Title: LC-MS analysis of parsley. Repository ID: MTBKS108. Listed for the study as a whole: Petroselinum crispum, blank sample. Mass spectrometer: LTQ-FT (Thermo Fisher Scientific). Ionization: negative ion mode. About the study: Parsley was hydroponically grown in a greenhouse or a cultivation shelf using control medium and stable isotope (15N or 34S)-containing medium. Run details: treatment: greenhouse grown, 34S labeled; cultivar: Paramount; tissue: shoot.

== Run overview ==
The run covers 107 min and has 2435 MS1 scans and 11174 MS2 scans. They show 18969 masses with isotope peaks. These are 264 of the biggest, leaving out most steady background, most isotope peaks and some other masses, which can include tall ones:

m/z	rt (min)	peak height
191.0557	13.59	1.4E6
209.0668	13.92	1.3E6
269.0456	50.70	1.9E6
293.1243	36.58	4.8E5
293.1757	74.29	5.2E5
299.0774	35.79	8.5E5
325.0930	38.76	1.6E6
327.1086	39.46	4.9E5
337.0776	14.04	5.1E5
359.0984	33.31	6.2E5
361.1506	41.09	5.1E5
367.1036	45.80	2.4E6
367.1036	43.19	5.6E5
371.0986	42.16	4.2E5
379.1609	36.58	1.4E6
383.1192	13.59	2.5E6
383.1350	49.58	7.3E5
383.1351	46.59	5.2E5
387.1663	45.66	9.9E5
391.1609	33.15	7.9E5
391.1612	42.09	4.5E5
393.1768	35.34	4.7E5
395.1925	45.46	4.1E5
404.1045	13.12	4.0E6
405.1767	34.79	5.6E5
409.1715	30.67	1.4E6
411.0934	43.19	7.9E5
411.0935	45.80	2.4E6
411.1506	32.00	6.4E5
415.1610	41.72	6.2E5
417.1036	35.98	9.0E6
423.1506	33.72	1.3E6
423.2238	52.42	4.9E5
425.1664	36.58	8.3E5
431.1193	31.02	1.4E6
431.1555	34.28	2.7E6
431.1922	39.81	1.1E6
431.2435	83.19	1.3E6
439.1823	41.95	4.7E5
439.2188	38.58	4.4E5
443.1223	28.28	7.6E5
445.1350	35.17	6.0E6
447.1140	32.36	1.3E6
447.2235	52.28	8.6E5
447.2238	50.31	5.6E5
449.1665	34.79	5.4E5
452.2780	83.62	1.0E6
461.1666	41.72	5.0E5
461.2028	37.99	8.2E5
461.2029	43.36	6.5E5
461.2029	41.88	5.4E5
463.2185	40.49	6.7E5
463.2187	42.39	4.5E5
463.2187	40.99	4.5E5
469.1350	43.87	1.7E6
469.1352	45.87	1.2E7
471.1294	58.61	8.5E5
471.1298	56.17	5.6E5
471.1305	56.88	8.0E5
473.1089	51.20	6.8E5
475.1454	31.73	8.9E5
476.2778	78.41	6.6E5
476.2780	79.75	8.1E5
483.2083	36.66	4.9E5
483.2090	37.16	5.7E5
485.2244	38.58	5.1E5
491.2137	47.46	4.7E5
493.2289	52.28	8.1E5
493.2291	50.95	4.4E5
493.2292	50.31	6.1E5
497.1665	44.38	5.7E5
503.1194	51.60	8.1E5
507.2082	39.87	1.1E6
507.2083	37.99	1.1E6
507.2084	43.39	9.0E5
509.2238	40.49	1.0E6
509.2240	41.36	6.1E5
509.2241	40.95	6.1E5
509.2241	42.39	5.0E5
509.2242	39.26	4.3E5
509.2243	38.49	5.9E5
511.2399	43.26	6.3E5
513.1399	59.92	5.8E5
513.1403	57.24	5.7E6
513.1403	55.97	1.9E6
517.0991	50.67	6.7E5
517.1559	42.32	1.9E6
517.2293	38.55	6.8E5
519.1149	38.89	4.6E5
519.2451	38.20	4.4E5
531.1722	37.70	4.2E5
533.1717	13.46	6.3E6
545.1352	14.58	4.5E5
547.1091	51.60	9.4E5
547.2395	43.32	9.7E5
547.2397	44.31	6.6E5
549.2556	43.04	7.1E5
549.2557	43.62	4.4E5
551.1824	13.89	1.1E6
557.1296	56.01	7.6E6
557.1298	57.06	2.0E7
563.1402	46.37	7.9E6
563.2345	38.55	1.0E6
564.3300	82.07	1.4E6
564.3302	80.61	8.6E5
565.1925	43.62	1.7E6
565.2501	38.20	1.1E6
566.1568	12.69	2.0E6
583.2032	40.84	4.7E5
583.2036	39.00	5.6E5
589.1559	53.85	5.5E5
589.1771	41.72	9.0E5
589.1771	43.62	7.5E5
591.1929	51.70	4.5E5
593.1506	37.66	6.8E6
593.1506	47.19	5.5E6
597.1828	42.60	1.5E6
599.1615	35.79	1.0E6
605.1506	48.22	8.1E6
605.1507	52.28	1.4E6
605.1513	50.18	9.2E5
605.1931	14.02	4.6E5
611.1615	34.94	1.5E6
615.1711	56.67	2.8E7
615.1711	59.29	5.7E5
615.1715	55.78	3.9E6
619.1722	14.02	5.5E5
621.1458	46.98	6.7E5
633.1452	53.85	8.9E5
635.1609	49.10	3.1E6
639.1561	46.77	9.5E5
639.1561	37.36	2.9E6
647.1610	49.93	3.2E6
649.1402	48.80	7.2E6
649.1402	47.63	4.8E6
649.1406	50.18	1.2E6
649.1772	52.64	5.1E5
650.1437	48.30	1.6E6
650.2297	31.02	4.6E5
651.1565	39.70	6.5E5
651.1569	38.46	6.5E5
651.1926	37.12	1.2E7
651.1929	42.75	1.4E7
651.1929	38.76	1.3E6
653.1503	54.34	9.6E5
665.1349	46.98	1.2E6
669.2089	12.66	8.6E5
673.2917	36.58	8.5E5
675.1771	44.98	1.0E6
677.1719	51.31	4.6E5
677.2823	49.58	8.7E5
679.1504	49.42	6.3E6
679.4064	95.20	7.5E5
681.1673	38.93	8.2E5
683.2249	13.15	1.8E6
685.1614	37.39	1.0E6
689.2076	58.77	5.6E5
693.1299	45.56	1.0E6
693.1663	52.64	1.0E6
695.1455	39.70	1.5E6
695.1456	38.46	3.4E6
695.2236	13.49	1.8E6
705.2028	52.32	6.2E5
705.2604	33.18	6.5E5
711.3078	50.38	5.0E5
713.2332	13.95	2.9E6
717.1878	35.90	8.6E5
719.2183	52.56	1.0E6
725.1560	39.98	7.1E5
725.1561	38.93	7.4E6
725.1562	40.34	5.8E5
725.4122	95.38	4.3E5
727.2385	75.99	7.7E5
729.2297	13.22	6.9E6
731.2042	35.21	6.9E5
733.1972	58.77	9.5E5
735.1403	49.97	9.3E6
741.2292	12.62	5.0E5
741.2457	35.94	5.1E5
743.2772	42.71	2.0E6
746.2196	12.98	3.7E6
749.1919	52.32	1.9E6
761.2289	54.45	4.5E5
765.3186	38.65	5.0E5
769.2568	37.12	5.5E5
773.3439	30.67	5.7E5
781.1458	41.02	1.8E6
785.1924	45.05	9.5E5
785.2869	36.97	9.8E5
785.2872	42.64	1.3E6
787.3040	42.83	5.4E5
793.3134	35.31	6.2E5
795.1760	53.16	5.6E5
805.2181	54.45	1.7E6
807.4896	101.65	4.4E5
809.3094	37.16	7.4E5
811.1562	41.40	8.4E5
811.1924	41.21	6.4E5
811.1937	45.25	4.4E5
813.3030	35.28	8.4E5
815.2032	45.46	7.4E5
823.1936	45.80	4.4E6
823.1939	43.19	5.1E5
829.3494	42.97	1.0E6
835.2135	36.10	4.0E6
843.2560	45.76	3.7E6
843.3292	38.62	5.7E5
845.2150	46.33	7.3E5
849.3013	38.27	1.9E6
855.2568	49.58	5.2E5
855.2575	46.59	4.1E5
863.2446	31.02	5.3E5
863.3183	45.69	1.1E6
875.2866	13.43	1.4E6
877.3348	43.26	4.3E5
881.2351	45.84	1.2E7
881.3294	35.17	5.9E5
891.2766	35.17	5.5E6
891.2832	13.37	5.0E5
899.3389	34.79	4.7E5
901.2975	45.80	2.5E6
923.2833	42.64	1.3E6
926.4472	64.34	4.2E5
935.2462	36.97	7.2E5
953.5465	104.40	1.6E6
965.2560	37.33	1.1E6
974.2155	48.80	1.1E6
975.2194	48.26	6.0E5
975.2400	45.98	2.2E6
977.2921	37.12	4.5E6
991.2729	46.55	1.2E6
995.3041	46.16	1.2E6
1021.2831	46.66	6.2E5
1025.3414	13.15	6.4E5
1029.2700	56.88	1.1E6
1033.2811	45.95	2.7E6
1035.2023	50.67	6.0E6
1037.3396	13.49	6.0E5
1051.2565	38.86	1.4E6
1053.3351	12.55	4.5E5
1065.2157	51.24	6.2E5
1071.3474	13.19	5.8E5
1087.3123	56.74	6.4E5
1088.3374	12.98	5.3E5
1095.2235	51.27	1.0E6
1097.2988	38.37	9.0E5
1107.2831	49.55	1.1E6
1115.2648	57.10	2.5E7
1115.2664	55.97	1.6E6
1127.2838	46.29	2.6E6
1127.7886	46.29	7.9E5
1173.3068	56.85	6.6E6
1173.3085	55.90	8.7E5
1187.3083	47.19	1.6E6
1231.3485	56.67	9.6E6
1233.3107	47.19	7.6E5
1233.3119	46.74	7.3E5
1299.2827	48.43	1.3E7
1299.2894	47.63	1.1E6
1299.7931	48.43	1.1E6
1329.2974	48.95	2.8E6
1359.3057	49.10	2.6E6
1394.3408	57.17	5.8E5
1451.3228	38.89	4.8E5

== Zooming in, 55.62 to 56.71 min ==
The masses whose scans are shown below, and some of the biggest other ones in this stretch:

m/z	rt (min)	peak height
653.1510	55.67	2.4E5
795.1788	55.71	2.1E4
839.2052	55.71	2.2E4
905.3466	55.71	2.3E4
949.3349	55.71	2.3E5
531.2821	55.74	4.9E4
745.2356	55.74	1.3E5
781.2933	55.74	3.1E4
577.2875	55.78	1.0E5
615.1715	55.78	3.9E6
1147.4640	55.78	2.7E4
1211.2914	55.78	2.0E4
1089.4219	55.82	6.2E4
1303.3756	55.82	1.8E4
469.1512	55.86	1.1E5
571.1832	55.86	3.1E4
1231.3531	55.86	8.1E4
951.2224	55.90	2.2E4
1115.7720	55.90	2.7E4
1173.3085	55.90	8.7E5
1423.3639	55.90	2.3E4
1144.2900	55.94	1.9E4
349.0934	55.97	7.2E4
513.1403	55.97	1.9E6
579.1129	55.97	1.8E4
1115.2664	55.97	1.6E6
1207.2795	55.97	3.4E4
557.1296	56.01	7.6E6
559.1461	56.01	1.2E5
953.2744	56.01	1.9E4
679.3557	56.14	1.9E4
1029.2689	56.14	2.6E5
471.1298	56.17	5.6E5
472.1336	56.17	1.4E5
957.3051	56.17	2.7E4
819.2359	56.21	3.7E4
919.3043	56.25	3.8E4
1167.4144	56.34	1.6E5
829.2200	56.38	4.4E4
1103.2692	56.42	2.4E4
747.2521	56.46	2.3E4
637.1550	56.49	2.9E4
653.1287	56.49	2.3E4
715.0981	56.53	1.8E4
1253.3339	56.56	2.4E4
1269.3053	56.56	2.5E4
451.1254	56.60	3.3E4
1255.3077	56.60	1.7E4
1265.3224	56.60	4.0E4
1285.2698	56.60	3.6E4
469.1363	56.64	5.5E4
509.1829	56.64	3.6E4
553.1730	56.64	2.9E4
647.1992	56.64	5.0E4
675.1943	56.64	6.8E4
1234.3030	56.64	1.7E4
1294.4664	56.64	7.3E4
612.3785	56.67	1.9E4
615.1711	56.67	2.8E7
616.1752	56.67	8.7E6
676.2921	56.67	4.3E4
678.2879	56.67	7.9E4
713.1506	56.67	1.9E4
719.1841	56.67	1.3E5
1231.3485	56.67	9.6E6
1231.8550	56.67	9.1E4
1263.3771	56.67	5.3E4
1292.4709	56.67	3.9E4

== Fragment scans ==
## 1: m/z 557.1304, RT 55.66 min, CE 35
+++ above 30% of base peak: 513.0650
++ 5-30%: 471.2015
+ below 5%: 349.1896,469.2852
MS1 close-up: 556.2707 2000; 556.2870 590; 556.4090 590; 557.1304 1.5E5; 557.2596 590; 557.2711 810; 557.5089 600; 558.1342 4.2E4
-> Best ion formula, uncertain: C27H25O13-. A better scan would help confirm this.

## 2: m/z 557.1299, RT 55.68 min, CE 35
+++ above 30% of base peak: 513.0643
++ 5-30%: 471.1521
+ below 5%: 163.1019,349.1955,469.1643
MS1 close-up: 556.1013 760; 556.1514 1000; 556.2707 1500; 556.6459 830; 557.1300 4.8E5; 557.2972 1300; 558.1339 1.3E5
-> Best ion formula, uncertain: C27H25O13-. A better scan would help confirm this.

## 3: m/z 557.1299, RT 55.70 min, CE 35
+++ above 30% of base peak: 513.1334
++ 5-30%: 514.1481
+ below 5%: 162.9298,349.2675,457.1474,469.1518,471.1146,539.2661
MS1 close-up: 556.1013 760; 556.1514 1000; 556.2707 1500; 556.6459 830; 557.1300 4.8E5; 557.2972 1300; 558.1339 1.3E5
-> Best ion formula, uncertain: C27H25O13-. A better scan would help confirm this.

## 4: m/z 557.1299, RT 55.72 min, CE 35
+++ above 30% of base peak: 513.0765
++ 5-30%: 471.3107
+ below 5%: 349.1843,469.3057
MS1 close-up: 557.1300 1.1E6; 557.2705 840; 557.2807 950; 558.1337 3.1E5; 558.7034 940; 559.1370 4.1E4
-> Best ion formula, uncertain: C27H25O13-. A better scan would help confirm this. Much of the strong signal is not assigned to this ion.

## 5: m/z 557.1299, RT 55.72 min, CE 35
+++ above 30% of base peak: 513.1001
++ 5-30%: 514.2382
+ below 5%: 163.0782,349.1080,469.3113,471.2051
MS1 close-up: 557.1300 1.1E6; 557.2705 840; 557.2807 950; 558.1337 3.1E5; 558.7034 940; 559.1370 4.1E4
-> Best ion formula, uncertain: C27H25O13-. A better scan would help confirm this.

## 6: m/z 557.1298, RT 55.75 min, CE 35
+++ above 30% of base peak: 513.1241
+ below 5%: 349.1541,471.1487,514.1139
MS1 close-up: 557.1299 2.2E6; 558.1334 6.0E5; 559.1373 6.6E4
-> Best ion formula, uncertain: C27H25O13-. A better scan would help confirm this. Much of the strong signal is not assigned to this ion.

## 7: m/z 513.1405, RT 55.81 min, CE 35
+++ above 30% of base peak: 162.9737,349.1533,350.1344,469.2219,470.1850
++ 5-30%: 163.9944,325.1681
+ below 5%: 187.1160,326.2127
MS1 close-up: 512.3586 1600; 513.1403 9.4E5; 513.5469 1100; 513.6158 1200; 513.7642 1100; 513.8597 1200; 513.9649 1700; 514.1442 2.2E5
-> Composition C26H25O11-; not identified further. A better scan would help confirm this. Much of the strong signal is not assigned to this ion.

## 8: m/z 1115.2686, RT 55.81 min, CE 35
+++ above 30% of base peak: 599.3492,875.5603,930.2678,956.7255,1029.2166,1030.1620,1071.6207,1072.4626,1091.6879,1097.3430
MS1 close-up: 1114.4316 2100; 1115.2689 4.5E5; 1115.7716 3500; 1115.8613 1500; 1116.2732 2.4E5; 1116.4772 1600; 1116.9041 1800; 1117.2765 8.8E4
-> Best ion formula, uncertain: C54H51O26-. Another ion of the same compound would help confirm this. Much of the strong signal is not assigned to this ion.

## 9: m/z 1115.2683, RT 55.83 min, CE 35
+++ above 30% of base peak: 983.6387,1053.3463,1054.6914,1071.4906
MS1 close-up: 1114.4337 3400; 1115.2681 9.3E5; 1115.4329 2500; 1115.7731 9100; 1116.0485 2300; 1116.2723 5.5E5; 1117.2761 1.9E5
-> Best ion formula, uncertain: C54H51O26-. Another ion of the same compound would help confirm this. Much of the strong signal is not assigned to this ion.

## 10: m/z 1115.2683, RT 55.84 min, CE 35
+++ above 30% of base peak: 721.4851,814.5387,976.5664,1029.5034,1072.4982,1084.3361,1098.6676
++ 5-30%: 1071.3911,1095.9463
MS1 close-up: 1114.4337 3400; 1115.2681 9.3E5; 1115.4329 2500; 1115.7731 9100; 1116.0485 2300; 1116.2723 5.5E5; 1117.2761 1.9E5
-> Best ion formula, uncertain: C54H51O26-. Another ion of the same compound would help confirm this. Much of the strong signal is not assigned to this ion.

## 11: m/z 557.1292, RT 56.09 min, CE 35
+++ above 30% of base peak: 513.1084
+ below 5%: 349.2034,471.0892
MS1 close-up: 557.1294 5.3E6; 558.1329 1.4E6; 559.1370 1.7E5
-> Best ion formula, uncertain: C27H25O13-. A better scan would help confirm this.

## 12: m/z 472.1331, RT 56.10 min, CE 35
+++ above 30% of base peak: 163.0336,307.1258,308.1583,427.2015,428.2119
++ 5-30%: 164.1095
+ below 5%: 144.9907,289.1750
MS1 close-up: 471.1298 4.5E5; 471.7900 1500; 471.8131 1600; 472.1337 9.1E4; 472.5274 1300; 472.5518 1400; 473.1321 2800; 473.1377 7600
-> Best ion formula, uncertain: C24H23O10-. The selected precursor is its M+1 isotope peak.

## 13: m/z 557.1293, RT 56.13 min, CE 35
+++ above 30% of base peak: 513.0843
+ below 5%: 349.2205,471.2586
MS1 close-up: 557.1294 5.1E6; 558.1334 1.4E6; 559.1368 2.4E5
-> Best ion formula, uncertain: C27H25O13-. A better scan would help confirm this. Much of the strong signal is not assigned to this ion.

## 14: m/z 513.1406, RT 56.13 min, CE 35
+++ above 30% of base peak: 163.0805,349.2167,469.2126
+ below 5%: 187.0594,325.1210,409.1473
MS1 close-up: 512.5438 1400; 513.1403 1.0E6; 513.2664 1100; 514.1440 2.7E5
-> Composition C26H25O11-; not identified further. A better scan would help confirm this. Much of the strong signal is not assigned to this ion.

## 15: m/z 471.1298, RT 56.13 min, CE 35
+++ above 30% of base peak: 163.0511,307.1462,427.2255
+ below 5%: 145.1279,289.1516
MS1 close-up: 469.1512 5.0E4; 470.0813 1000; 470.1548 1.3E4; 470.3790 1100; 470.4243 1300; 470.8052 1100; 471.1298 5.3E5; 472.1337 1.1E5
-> Composition C24H23O10-; not identified further. A better scan would help confirm this. Much of the strong signal is not assigned to this ion.

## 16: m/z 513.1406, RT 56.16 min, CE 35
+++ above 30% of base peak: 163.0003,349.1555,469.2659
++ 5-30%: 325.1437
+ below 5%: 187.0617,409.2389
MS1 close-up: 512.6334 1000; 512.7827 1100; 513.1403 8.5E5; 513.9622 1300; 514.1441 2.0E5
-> Composition C26H25O11-; not identified further. A better scan would help confirm this. Much of the strong signal is not assigned to this ion.

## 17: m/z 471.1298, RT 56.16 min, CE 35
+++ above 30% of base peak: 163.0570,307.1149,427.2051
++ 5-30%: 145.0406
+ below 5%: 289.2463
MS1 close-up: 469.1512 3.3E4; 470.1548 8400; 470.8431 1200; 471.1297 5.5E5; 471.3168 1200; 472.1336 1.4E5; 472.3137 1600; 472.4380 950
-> Composition C24H23O10-; not identified further. A better scan would help confirm this. Much of the strong signal is not assigned to this ion.

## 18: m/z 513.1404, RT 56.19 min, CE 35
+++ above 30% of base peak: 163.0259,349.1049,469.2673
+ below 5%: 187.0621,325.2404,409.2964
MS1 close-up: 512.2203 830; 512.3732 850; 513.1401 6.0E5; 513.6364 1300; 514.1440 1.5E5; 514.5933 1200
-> Composition C26H25O11-; not identified further. A better scan would help confirm this.

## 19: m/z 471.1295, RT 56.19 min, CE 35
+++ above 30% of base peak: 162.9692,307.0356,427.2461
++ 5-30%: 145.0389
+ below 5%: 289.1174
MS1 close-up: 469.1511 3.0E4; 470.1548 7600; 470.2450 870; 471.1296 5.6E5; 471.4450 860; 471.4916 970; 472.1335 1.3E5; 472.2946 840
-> Composition C24H23O10-; not identified further. A better scan would help confirm this. Much of the strong signal is not assigned to this ion.

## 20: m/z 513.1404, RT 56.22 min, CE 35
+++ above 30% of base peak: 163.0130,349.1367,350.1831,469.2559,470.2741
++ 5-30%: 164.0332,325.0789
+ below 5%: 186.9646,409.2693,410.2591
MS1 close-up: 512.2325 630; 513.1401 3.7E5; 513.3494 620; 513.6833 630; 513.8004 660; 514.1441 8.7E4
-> Composition C26H25O11-; not identified further. A better scan would help confirm this. Much of the strong signal is not assigned to this ion.

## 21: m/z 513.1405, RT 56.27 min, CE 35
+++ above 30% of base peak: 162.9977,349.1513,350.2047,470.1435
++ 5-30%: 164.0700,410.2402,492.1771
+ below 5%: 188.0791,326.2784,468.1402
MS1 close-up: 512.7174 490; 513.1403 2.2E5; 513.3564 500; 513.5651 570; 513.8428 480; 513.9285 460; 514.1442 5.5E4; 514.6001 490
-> Composition C26H25O11-; not identified further. A better scan would help confirm this. Much of the strong signal is not assigned to this ion.

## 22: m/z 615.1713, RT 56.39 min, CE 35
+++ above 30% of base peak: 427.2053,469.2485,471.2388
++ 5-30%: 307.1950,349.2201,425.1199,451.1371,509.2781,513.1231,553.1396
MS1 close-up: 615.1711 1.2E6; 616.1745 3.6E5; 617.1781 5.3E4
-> Composition C30H31O14-; not identified further. A better scan would help confirm this. Much of the strong signal is not assigned to this ion.

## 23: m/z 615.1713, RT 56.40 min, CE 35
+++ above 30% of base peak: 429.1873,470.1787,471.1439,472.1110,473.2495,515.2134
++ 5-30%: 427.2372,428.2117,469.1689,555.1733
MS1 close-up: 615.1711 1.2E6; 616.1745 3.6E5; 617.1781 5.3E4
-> Composition C30H31O14-; not identified further. A better scan would help confirm this. Much of the strong signal is not assigned to this ion.

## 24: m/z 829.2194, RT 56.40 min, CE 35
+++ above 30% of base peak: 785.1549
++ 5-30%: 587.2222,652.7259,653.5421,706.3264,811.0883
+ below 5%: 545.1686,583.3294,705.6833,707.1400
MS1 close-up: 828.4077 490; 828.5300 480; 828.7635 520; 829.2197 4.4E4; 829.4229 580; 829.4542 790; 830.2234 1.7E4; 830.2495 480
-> Best ion formula, uncertain: C39H41O20-. Estimated probability 0.66.
Assigned peaks:
- 545.1686 C27H29O12-
- 785.1549 C36H33O20- (loss of C3H8)

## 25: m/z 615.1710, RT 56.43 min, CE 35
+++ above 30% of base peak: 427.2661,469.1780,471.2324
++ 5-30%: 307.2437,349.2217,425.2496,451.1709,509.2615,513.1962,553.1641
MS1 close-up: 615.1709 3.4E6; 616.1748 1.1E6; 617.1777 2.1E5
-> Composition C30H31O14-; not identified further. A better scan would help confirm this. Much of the strong signal is not assigned to this ion.

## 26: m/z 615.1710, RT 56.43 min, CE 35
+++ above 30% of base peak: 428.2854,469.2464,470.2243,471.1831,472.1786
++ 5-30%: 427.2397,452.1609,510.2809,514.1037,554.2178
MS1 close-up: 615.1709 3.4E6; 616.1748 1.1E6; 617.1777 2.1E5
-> Composition C30H31O14-; not identified further. A better scan would help confirm this. Much of the strong signal is not assigned to this ion.

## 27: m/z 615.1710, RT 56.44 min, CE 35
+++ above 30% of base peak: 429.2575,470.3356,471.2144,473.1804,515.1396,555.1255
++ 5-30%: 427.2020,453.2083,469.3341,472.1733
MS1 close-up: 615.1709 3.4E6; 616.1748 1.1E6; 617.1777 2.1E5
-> Composition C30H31O14-; not identified further. A better scan would help confirm this. Much of the strong signal is not assigned to this ion.

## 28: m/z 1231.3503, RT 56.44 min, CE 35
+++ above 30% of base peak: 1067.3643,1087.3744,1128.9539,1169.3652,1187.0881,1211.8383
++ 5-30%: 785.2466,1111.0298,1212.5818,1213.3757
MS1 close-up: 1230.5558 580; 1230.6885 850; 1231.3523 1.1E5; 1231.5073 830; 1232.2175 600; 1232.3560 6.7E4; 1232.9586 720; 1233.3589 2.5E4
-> Best ion formula, uncertain: C60H63O28-. Another ion of the same compound would help confirm this. Much of the strong signal is not assigned to this ion.

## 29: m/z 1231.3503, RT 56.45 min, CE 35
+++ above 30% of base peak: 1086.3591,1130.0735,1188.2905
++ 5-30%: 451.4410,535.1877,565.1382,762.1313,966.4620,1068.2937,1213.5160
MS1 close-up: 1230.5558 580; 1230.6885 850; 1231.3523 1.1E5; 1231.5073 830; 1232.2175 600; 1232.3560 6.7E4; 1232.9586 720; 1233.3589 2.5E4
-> Best ion formula, uncertain: C60H63O28-. Another ion of the same compound would help confirm this. Much of the strong signal is not assigned to this ion.

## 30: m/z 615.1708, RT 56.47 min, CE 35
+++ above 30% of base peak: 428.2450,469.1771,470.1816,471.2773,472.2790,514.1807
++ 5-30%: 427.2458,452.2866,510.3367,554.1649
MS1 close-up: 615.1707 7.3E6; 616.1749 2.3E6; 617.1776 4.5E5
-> Composition C30H31O14-; not identified further. A better scan would help confirm this. Much of the strong signal is not assigned to this ion.

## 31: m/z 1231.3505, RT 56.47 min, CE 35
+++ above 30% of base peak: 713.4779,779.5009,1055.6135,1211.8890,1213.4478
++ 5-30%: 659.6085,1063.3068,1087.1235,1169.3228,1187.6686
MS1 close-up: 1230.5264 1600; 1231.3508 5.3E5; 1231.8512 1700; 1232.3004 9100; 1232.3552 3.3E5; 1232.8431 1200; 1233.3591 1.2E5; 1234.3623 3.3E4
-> Best ion formula, uncertain: C60H63O28-. Another ion of the same compound would help confirm this. Much of the strong signal is not assigned to this ion.

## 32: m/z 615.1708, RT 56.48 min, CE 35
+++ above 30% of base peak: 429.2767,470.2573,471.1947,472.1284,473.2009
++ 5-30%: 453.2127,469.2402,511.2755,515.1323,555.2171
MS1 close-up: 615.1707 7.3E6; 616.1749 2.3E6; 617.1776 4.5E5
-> Composition C30H31O14-; not identified further. A better scan would help confirm this. Much of the strong signal is not assigned to this ion.

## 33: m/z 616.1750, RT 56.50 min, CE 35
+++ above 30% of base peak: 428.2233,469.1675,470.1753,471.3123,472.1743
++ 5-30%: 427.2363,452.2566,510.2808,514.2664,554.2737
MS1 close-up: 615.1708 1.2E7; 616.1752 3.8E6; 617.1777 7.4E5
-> Composition C30H31O14-; not identified further. The selected precursor is its M+1 isotope peak.

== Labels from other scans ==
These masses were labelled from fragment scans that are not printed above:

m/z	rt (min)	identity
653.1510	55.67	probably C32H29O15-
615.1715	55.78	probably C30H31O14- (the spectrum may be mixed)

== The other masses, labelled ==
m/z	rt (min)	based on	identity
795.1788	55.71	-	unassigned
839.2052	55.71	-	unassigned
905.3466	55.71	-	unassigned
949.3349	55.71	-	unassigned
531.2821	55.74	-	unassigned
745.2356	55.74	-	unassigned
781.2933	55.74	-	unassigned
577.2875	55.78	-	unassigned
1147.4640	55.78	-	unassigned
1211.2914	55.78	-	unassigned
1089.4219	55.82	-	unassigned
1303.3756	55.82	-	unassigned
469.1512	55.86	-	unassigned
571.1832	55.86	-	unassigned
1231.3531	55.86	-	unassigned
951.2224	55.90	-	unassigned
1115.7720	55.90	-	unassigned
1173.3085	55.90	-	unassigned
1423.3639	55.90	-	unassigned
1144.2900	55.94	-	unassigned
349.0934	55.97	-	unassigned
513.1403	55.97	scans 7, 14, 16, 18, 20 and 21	probably C26H25O11- (the spectrum may be mixed)
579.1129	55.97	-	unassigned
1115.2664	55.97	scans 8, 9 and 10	tentatively C54H51O26- (the spectrum may be mixed)
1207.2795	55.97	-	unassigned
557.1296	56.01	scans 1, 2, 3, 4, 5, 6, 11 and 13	tentatively C27H25O13-
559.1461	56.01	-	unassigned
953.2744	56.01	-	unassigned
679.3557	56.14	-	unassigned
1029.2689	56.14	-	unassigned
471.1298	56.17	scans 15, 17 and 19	probably C24H23O10- (the spectrum may be mixed)
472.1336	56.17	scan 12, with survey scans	probably an isotope peak of 471.1298
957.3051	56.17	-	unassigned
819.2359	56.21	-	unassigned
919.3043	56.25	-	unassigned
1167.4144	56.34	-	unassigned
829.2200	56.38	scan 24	tentatively C39H41O20-
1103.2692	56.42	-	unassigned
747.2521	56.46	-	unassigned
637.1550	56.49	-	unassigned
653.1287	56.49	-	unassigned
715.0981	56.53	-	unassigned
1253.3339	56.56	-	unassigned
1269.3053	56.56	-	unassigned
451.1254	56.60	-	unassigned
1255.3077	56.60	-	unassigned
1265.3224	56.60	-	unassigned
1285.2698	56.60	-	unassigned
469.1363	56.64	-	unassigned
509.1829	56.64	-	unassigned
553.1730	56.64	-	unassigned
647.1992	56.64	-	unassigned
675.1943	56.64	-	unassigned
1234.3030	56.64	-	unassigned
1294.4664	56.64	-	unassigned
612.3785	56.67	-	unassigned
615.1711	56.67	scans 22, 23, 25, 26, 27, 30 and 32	probably C30H31O14- (the spectrum may be mixed)
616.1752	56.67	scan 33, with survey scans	probably an isotope peak of 615.1711
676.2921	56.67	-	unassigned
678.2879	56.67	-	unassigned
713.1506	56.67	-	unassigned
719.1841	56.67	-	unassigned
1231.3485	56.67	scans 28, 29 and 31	tentatively C60H63O28- (the spectrum may be mixed)
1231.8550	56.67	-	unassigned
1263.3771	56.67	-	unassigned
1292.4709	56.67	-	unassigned